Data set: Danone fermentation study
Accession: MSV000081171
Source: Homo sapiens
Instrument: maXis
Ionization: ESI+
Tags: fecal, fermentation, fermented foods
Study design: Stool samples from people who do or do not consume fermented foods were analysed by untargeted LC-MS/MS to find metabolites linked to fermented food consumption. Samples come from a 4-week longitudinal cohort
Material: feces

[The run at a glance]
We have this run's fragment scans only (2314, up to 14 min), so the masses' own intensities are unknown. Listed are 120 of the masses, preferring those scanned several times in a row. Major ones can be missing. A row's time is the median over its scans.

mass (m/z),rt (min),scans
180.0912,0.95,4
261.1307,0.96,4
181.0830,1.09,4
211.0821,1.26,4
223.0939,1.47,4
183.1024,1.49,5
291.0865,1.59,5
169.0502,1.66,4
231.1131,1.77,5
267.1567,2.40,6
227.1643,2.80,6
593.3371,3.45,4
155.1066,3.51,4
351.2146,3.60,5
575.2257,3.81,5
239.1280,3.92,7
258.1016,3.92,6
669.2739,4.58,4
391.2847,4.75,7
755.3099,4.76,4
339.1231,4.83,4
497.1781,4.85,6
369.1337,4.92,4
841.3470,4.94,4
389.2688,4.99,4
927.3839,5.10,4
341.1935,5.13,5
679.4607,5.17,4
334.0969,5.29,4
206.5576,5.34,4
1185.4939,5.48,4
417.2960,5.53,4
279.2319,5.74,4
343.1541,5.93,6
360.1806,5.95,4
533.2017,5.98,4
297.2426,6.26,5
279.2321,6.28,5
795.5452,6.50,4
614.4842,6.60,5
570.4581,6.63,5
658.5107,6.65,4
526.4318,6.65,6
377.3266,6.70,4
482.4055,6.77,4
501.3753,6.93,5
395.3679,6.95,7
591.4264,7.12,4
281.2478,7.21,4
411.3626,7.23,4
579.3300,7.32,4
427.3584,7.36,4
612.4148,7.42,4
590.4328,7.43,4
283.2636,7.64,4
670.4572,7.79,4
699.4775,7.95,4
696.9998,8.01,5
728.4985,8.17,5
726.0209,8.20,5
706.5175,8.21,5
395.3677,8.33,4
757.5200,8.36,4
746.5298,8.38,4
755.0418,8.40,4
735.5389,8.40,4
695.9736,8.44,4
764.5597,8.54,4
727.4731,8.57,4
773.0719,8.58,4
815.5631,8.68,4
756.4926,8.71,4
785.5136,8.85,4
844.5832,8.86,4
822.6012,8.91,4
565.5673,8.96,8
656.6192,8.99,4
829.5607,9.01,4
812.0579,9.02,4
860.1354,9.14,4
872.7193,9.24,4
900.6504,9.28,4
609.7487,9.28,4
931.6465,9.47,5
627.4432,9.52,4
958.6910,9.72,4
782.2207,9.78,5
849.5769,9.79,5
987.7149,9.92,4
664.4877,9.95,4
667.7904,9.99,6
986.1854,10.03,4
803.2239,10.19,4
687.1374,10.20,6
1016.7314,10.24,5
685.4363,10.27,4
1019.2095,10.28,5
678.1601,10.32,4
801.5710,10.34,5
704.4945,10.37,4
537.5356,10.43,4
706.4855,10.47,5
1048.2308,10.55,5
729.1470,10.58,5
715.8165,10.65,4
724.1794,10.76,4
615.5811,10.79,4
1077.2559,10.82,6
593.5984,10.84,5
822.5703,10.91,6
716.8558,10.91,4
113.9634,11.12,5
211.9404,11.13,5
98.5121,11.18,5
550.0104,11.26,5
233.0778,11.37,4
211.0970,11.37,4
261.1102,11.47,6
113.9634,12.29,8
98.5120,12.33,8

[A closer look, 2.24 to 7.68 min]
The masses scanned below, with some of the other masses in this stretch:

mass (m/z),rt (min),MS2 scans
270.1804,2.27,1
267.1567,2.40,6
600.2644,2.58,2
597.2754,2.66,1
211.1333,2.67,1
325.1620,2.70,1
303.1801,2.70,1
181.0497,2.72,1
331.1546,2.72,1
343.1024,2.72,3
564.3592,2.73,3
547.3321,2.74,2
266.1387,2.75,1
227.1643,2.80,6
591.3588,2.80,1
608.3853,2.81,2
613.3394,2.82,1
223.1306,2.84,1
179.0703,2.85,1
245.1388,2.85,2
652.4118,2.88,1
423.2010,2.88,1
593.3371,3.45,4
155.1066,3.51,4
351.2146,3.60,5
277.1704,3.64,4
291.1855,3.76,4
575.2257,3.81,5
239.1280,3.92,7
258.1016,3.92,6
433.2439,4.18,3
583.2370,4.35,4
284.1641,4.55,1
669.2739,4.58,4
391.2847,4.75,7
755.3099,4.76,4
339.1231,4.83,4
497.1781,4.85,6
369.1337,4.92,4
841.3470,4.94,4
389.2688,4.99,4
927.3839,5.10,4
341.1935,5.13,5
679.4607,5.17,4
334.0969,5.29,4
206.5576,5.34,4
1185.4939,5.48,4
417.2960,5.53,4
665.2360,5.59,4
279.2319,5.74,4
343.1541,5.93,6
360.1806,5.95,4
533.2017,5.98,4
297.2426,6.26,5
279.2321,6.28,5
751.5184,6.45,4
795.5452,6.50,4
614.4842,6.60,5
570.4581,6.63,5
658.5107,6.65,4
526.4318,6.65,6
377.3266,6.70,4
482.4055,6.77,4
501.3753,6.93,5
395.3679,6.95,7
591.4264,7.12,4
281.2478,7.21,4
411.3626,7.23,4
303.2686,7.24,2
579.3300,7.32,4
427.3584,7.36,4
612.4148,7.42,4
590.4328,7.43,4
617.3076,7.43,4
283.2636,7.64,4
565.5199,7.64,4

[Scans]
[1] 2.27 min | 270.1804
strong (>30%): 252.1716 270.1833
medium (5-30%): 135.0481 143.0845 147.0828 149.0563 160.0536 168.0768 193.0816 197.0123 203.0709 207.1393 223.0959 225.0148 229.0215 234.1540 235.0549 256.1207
Fragments with one fitting formula: 168.0768 C7H10N3O2+.

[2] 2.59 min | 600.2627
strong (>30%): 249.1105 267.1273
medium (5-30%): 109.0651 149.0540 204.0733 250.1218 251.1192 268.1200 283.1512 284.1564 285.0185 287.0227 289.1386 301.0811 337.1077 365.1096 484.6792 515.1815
Ion formula probably C28H42NO13+. A better scan would help confirm this.

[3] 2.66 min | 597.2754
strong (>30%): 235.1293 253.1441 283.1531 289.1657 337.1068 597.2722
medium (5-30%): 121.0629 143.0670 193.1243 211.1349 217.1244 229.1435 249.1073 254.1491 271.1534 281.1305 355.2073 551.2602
Ion formula probably C26H45O15+. A better scan would help confirm this.

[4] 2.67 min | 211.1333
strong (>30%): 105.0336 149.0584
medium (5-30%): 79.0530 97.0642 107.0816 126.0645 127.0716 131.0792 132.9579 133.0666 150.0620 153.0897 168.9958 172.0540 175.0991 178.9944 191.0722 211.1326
Ion formula C12H19O3+; adduct and structure open. A better scan would help confirm this.

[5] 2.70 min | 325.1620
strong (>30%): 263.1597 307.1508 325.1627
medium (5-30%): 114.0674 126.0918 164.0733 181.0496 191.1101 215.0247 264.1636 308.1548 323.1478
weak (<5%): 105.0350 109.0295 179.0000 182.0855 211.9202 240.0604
Ion formula probably C15H26NaO6+.

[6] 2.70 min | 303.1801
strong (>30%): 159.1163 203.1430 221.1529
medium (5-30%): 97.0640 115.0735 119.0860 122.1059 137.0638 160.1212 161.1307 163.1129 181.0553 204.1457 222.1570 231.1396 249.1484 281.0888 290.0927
Ion formula probably C15H27O6+. A better scan would help confirm this.
Peak formulas, by exact mass:
m/z 249.1484 C15H21O3+ loss of 3 H2O
m/z 221.1529 C14H21O2+
m/z 203.1430 C14H19O+
m/z 159.1163 C12H15+
m/z 119.0860 C9H11+
m/z 97.0640 C6H9O+

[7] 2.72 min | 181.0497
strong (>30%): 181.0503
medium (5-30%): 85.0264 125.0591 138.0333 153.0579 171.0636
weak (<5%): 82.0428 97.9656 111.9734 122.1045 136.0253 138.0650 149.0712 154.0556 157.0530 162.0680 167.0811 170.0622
Ion formula C9H9O4+; adduct and structure open.

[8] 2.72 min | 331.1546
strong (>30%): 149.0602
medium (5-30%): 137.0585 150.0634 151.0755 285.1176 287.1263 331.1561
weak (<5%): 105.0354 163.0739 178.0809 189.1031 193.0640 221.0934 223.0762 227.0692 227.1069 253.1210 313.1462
Likely formula C19H22O5 ([M+H]+, ion C19H23O5+). A better scan would help confirm this.
Peak formulas, by exact mass:
m/z 331.1561 C19H23O5+ precursor
m/z 227.1069 C15H15O2+
m/z 151.0755 C9H11O2+
m/z 149.0602 C9H9O2+

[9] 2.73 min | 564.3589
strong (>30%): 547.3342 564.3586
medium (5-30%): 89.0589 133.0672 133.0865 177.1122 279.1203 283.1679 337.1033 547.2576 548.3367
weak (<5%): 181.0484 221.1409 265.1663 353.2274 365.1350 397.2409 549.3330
[M+NH4]+ of C24H50O13, probably dodecaethylene glycol, OCCOCCOCCOCCOCCOCCOCCOCCOCCOCCOCCOCCO. Likely class: Organooxygen compounds.
Structure candidates for C24H50O13 [M+NH4]+, most likely first:
dodecaethylene glycol, OCCOCCOCCOCCOCCOCCOCCOCCOCCOCCOCCOCCO 0.81
other 0.19
Peak formulas, by exact mass:
m/z 564.3586 C24H54NO13+ precursor
m/z 547.3342 C24H51O13+ loss of NH3
m/z 177.1122 C8H17O4+
m/z 133.0865 C6H13O3+
m/z 89.0589 C4H9O2+

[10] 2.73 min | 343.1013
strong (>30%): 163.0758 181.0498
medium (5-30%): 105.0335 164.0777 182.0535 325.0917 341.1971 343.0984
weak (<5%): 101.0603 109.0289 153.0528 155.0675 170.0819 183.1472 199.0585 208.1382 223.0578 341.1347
[M+H-H2O]+ of C15H20O10; a weak lead is COc1cc(C(=O)OCC2OC(O)C(O)C(O)C2O)cc(OC)c1O or something close to it.
Peak formulas, by exact mass:
m/z 343.0984 C15H19O9+ precursor
m/z 325.0917 C15H17O8+ loss of H2O
m/z 181.0498 C9H9O4+
m/z 163.0758 C10H11O2+
m/z 105.0335 C7H5O+

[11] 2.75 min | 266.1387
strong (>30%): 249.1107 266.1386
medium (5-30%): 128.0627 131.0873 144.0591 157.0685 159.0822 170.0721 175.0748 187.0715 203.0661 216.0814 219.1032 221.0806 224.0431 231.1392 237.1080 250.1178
Ion formula probably C14H20NO4+.

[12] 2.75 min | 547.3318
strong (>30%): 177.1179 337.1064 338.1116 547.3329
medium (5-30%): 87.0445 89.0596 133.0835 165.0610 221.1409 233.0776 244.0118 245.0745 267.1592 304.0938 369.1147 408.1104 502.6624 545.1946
Comes out with scan 9, and the two masses fit one molecule, C24H50O13, as [M+NH4]+ there and [M+H]+ here. That would make the ion C24H51O13+.

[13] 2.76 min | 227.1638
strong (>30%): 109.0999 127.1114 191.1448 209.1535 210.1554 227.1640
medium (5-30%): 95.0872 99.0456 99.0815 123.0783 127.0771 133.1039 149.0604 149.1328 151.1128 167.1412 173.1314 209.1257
Ion formula C13H23O3+; adduct and structure open.

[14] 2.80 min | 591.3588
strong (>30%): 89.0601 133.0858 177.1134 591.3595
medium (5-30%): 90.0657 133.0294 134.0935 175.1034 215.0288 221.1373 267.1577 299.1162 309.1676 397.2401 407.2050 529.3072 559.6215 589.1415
[M+H]+ of C26H54O14, probably HO-PEG13-OH, OCCOCCOCCOCCOCCOCCOCCOCCOCCOCCOCCOCCOCCO. Likely class: Organooxygen compounds.
Structure candidates for C26H54O14 [M+H]+, most likely first:
HO-PEG13-OH, OCCOCCOCCOCCOCCOCCOCCOCCOCCOCCOCCOCCOCCO 0.85
other 0.15
Peak formulas, by exact mass:
m/z 591.3595 C26H55O14+ precursor
m/z 133.0858 C6H13O3+
m/z 89.0601 C4H9O2+

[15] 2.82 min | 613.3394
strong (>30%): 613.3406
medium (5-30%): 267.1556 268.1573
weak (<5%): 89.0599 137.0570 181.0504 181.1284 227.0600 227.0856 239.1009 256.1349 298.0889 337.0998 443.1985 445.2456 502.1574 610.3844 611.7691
Comes out with scan 14, and together they fit one molecule, C26H54O14, as [M+H]+ there and [M+Na]+ here. That would make the ion C26H54NaO14+.

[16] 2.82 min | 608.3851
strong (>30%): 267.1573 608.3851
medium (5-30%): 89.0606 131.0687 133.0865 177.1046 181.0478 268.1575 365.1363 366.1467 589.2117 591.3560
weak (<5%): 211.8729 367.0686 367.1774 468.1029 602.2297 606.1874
Appears at about the same time as scan 14, and the two masses fit one molecule, C26H54O14, as [M+H]+ there and [M+NH4]+ here. That would make the ion C26H58NO14+.

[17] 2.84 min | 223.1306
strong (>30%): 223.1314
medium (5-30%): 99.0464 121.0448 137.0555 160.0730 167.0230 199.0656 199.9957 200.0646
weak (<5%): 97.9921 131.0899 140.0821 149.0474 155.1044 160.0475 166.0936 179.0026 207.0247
Ion formula probably C11H20NaO3+. A better scan would help confirm this.

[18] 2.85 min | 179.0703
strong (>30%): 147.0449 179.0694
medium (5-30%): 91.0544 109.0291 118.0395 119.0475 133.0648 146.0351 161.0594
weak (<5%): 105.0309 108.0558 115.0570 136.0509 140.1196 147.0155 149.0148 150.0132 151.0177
[M+H]+ of C10H10O3; a weak lead is Coniferyl aldehyde, COc1cc(C=CC=O)ccc1O or something close to it. A better scan would help confirm this.
Structure candidates for C10H10O3 [M+H]+, most likely first:
Coniferyl aldehyde, COc1cc(C=CC=O)ccc1O 0.20
3-(3-hydroxy-4-methoxyphenyl)prop-2-enal, COc1ccc(C=CC=O)cc1O 0.07
Methyl 4-hydroxycinnamate, COC(=O)C=Cc1ccc(O)cc1 0.04
other 0.69
Peak formulas, by exact mass:
m/z 179.0694 C10H11O3+ precursor
m/z 161.0594 C10H9O2+ loss of H2O
m/z 147.0449 C9H7O2+ loss of CH4O
m/z 133.0648 C9H9O+ loss of CH2O2
m/z 109.0291 C6H5O2+ loss of C4H6O
m/z 91.0544 C7H7+ loss of C3H4O3

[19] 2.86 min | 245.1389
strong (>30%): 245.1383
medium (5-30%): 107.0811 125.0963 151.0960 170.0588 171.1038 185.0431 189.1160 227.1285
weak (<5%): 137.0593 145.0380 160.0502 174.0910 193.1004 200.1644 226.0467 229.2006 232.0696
Ion formula C12H21O5+; adduct and structure open. A better scan would help confirm this.

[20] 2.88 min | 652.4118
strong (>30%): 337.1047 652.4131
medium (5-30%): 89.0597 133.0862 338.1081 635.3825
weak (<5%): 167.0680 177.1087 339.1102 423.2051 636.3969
Ion formula probably C28H62NO15+. A better scan would help confirm this.

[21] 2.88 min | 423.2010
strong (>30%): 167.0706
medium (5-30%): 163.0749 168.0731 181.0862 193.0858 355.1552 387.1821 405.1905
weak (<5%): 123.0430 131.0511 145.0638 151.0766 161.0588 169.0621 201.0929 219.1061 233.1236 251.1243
Tentatively 5,5'-Dimethoxysecoisolariciresinol, COc1cc(CC(CO)C(CO)Cc2cc(OC)c(O)c(OC)c2)cc(OC)c1O (C22H30O8, [M+H]+). Likely class: Dibenzylbutane lignans.
Structure candidates for C22H30O8 [M+H]+, most likely first:
5,5'-Dimethoxysecoisolariciresinol, COc1cc(CC(CO)C(CO)Cc2cc(OC)c(O)c(OC)c2)cc(OC)c1O 0.56
other 0.44
Peak formulas, by exact mass:
m/z 405.1905 C22H29O7+ loss of H2O
m/z 355.1552 C21H23O5+
m/z 193.0858 C11H13O3+
m/z 181.0862 C10H13O3+
m/z 167.0706 C9H11O3+
m/z 163.0749 C10H11O2+
m/z 161.0588 C10H9O2+

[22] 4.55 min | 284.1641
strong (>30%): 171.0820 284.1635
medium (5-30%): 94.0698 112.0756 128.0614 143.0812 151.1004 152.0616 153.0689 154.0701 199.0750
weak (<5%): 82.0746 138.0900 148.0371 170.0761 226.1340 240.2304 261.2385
Ranked ion formulas (unconfirmed): C10H26N3O4S+ 0.16. Fragments with one fitting formula: 112.0756 C6H10NO+.

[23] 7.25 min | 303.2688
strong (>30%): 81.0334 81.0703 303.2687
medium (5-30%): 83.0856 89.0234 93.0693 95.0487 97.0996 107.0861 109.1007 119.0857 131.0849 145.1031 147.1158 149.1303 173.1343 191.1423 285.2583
Ion formula C21H35O+; adduct and structure open.
Peak formulas, by exact mass:
m/z 303.2687 C21H35O+ precursor
m/z 285.2583 C21H33+ loss of H2O
m/z 191.1423 C13H19O+
m/z 131.0849 C10H11+
m/z 119.0857 C9H11+
m/z 109.1007 C8H13+
m/z 107.0861 C8H11+
m/z 95.0487 C6H7O+
m/z 93.0693 C7H9+
m/z 83.0856 C6H11+
m/z 81.0703 C6H9+
m/z 81.0334 C5H5O+

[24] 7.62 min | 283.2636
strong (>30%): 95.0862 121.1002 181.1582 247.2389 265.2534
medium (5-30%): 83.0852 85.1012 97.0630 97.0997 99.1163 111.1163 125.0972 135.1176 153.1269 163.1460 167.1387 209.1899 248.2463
Ion formula C18H35O2+; adduct and structure open.
Peak formulas, by exact mass:
m/z 265.2534 C18H33O+ loss of H2O
m/z 209.1899 C14H25O+ loss of C4H10O
m/z 181.1582 C12H21O+
m/z 153.1269 C10H17O+
m/z 135.1176 C10H15+
m/z 121.1002 C9H13+
m/z 111.1163 C8H15+
m/z 99.1163 C7H15+
m/z 95.0862 C7H11+
m/z 85.1012 C6H13+
m/z 83.0852 C6H11+

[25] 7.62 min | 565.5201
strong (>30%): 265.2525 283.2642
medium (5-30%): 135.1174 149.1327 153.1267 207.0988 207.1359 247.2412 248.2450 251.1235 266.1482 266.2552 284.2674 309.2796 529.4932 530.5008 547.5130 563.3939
Ion formula C36H69O4+; adduct and structure open.
Peak formulas, by exact mass:
m/z 309.2796 C20H37O2+
m/z 265.2525 C18H33O+
m/z 247.2412 C18H31+
m/z 153.1267 C10H17O+
m/z 149.1327 C11H17+
m/z 135.1174 C10H15+

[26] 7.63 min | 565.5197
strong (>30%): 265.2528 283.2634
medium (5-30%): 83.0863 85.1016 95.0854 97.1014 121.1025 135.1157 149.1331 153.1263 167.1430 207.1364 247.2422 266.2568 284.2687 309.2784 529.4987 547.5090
Ion formula C36H69O4+; adduct and structure open. Likely class: Fatty Acyls.
Peak formulas, by exact mass:
m/z 547.5090 C36H67O3+ loss of H2O
m/z 529.4987 C36H65O2+ loss of 2 H2O
m/z 309.2784 C20H37O2+
m/z 283.2634 C18H35O2+
m/z 265.2528 C18H33O+
m/z 247.2422 C18H31+
m/z 167.1430 C11H19O+
m/z 149.1331 C11H17+
m/z 97.1014 C7H13+
m/z 95.0854 C7H11+
m/z 85.1016 C6H13+
m/z 83.0863 C6H11+

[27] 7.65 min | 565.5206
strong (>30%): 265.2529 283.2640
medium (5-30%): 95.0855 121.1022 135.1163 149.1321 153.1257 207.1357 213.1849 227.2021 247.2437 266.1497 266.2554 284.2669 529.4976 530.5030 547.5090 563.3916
Ion formula C36H69O4+; adduct and structure open. Likely class: Fatty Acyls.
Peak formulas, by exact mass:
m/z 547.5090 C36H67O3+ loss of H2O
m/z 529.4976 C36H65O2+ loss of 2 H2O
m/z 283.2640 C18H35O2+
m/z 265.2529 C18H33O+
m/z 213.1849 C13H25O2+
m/z 149.1321 C11H17+
m/z 135.1163 C10H15+
m/z 95.0855 C7H11+

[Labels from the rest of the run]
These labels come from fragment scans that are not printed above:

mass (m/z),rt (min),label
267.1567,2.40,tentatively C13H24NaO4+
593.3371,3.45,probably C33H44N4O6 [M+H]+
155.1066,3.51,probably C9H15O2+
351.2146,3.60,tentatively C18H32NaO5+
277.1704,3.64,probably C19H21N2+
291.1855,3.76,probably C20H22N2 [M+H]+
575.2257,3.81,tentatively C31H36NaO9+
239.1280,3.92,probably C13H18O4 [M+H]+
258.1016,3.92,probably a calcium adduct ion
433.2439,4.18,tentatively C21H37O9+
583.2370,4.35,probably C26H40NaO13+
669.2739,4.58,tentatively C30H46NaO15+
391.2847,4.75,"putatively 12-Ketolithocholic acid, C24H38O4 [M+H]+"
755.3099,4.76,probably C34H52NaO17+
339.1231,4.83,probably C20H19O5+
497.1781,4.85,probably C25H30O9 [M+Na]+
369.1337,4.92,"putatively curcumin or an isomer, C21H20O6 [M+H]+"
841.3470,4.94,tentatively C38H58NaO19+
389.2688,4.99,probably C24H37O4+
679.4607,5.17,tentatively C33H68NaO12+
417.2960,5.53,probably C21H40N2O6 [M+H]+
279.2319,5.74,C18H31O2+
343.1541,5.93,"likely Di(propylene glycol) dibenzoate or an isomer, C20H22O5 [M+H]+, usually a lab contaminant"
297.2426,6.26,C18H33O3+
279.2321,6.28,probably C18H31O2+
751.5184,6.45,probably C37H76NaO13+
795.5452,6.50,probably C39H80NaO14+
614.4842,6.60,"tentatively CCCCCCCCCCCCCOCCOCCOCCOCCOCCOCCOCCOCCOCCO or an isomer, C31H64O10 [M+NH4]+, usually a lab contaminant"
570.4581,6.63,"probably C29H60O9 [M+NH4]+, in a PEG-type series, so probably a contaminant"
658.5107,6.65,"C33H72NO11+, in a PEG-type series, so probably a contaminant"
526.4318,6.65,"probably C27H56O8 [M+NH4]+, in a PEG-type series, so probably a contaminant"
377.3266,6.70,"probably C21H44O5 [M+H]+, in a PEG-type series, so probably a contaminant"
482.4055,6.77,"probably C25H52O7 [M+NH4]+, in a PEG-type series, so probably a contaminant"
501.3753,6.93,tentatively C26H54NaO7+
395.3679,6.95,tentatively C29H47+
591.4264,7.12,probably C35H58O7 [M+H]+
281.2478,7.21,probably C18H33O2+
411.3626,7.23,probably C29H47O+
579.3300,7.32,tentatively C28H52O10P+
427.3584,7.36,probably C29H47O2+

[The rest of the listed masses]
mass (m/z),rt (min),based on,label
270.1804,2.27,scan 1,unlabelled
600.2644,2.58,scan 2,tentatively C28H42NO13+
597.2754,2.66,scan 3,tentatively C26H45O15+
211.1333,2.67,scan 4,probably C12H19O3+
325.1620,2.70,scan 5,tentatively C15H26NaO6+
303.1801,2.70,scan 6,tentatively C15H27O6+
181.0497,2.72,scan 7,probably C9H9O4+
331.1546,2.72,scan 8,probably C19H22O5 [M+H]+
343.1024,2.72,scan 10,"tentatively COc1cc(C(=O)OCC2OC(O)C(O)C(O)C2O)cc(OC)c1O or an isomer, C15H20O10 [M+H-H2O]+"
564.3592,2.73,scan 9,"likely dodecaethylene glycol, C24H50O13 [M+NH4]+, usually a lab contaminant"
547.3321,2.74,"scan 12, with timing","probably [M+H]+ of the molecule that gives 564.3592 (likely dodecaethylene glycol), usually a lab contaminant"
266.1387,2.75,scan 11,tentatively C14H20NO4+
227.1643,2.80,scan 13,probably C13H23O3+
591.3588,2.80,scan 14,"likely HO-PEG13-OH, C26H54O14 [M+H]+, usually a lab contaminant"
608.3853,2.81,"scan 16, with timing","probably [M+NH4]+ of the molecule that gives 591.3588 (likely HO-PEG13-OH), usually a lab contaminant"
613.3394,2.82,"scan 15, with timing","probably [M+Na]+ of the molecule that gives 591.3588 (likely HO-PEG13-OH), usually a lab contaminant"
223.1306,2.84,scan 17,tentatively C11H20NaO3+
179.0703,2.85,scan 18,"tentatively Coniferyl aldehyde or an isomer, C10H10O3 [M+H]+"
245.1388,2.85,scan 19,probably C12H21O5+
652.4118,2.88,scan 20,"tentatively C28H62NO15+, in a PEG-type series, so probably a contaminant"
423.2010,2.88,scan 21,"tentatively 5,5'-Dimethoxysecoisolariciresinol, C22H30O8 [M+H]+"
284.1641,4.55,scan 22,unlabelled
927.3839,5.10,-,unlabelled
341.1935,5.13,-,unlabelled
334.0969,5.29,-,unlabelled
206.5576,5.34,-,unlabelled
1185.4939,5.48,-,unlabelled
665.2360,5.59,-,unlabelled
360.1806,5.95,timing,"probably [M+NH4]+ of the molecule that gives 343.1541 (likely Di(propylene glycol) dibenzoate or an isomer), usually a lab contaminant"
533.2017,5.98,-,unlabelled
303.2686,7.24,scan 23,C21H35O+
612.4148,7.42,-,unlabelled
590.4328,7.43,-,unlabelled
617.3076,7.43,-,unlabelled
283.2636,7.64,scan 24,C18H35O2+
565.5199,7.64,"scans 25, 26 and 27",C36H69O4+

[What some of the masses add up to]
- At 2.73 min, 2 masses probably come from one molecule, likely dodecaethylene glycol (C24H50O13), usually a lab contaminant: 564.3592 [M+NH4]+ and 547.3321 [M+H]+.
- At 2.80 min, 3 masses probably come from one molecule, likely HO-PEG13-OH (C26H54O14), usually a lab contaminant: 591.3588 [M+H]+, 613.3394 [M+Na]+ and 608.3853 [M+NH4]+.
- At 5.93 min, 2 masses probably come from one molecule, likely Di(propylene glycol) dibenzoate or an isomer (C20H22O5), usually a lab contaminant: 343.1541 [M+H]+ and 360.1806 [M+NH4]+.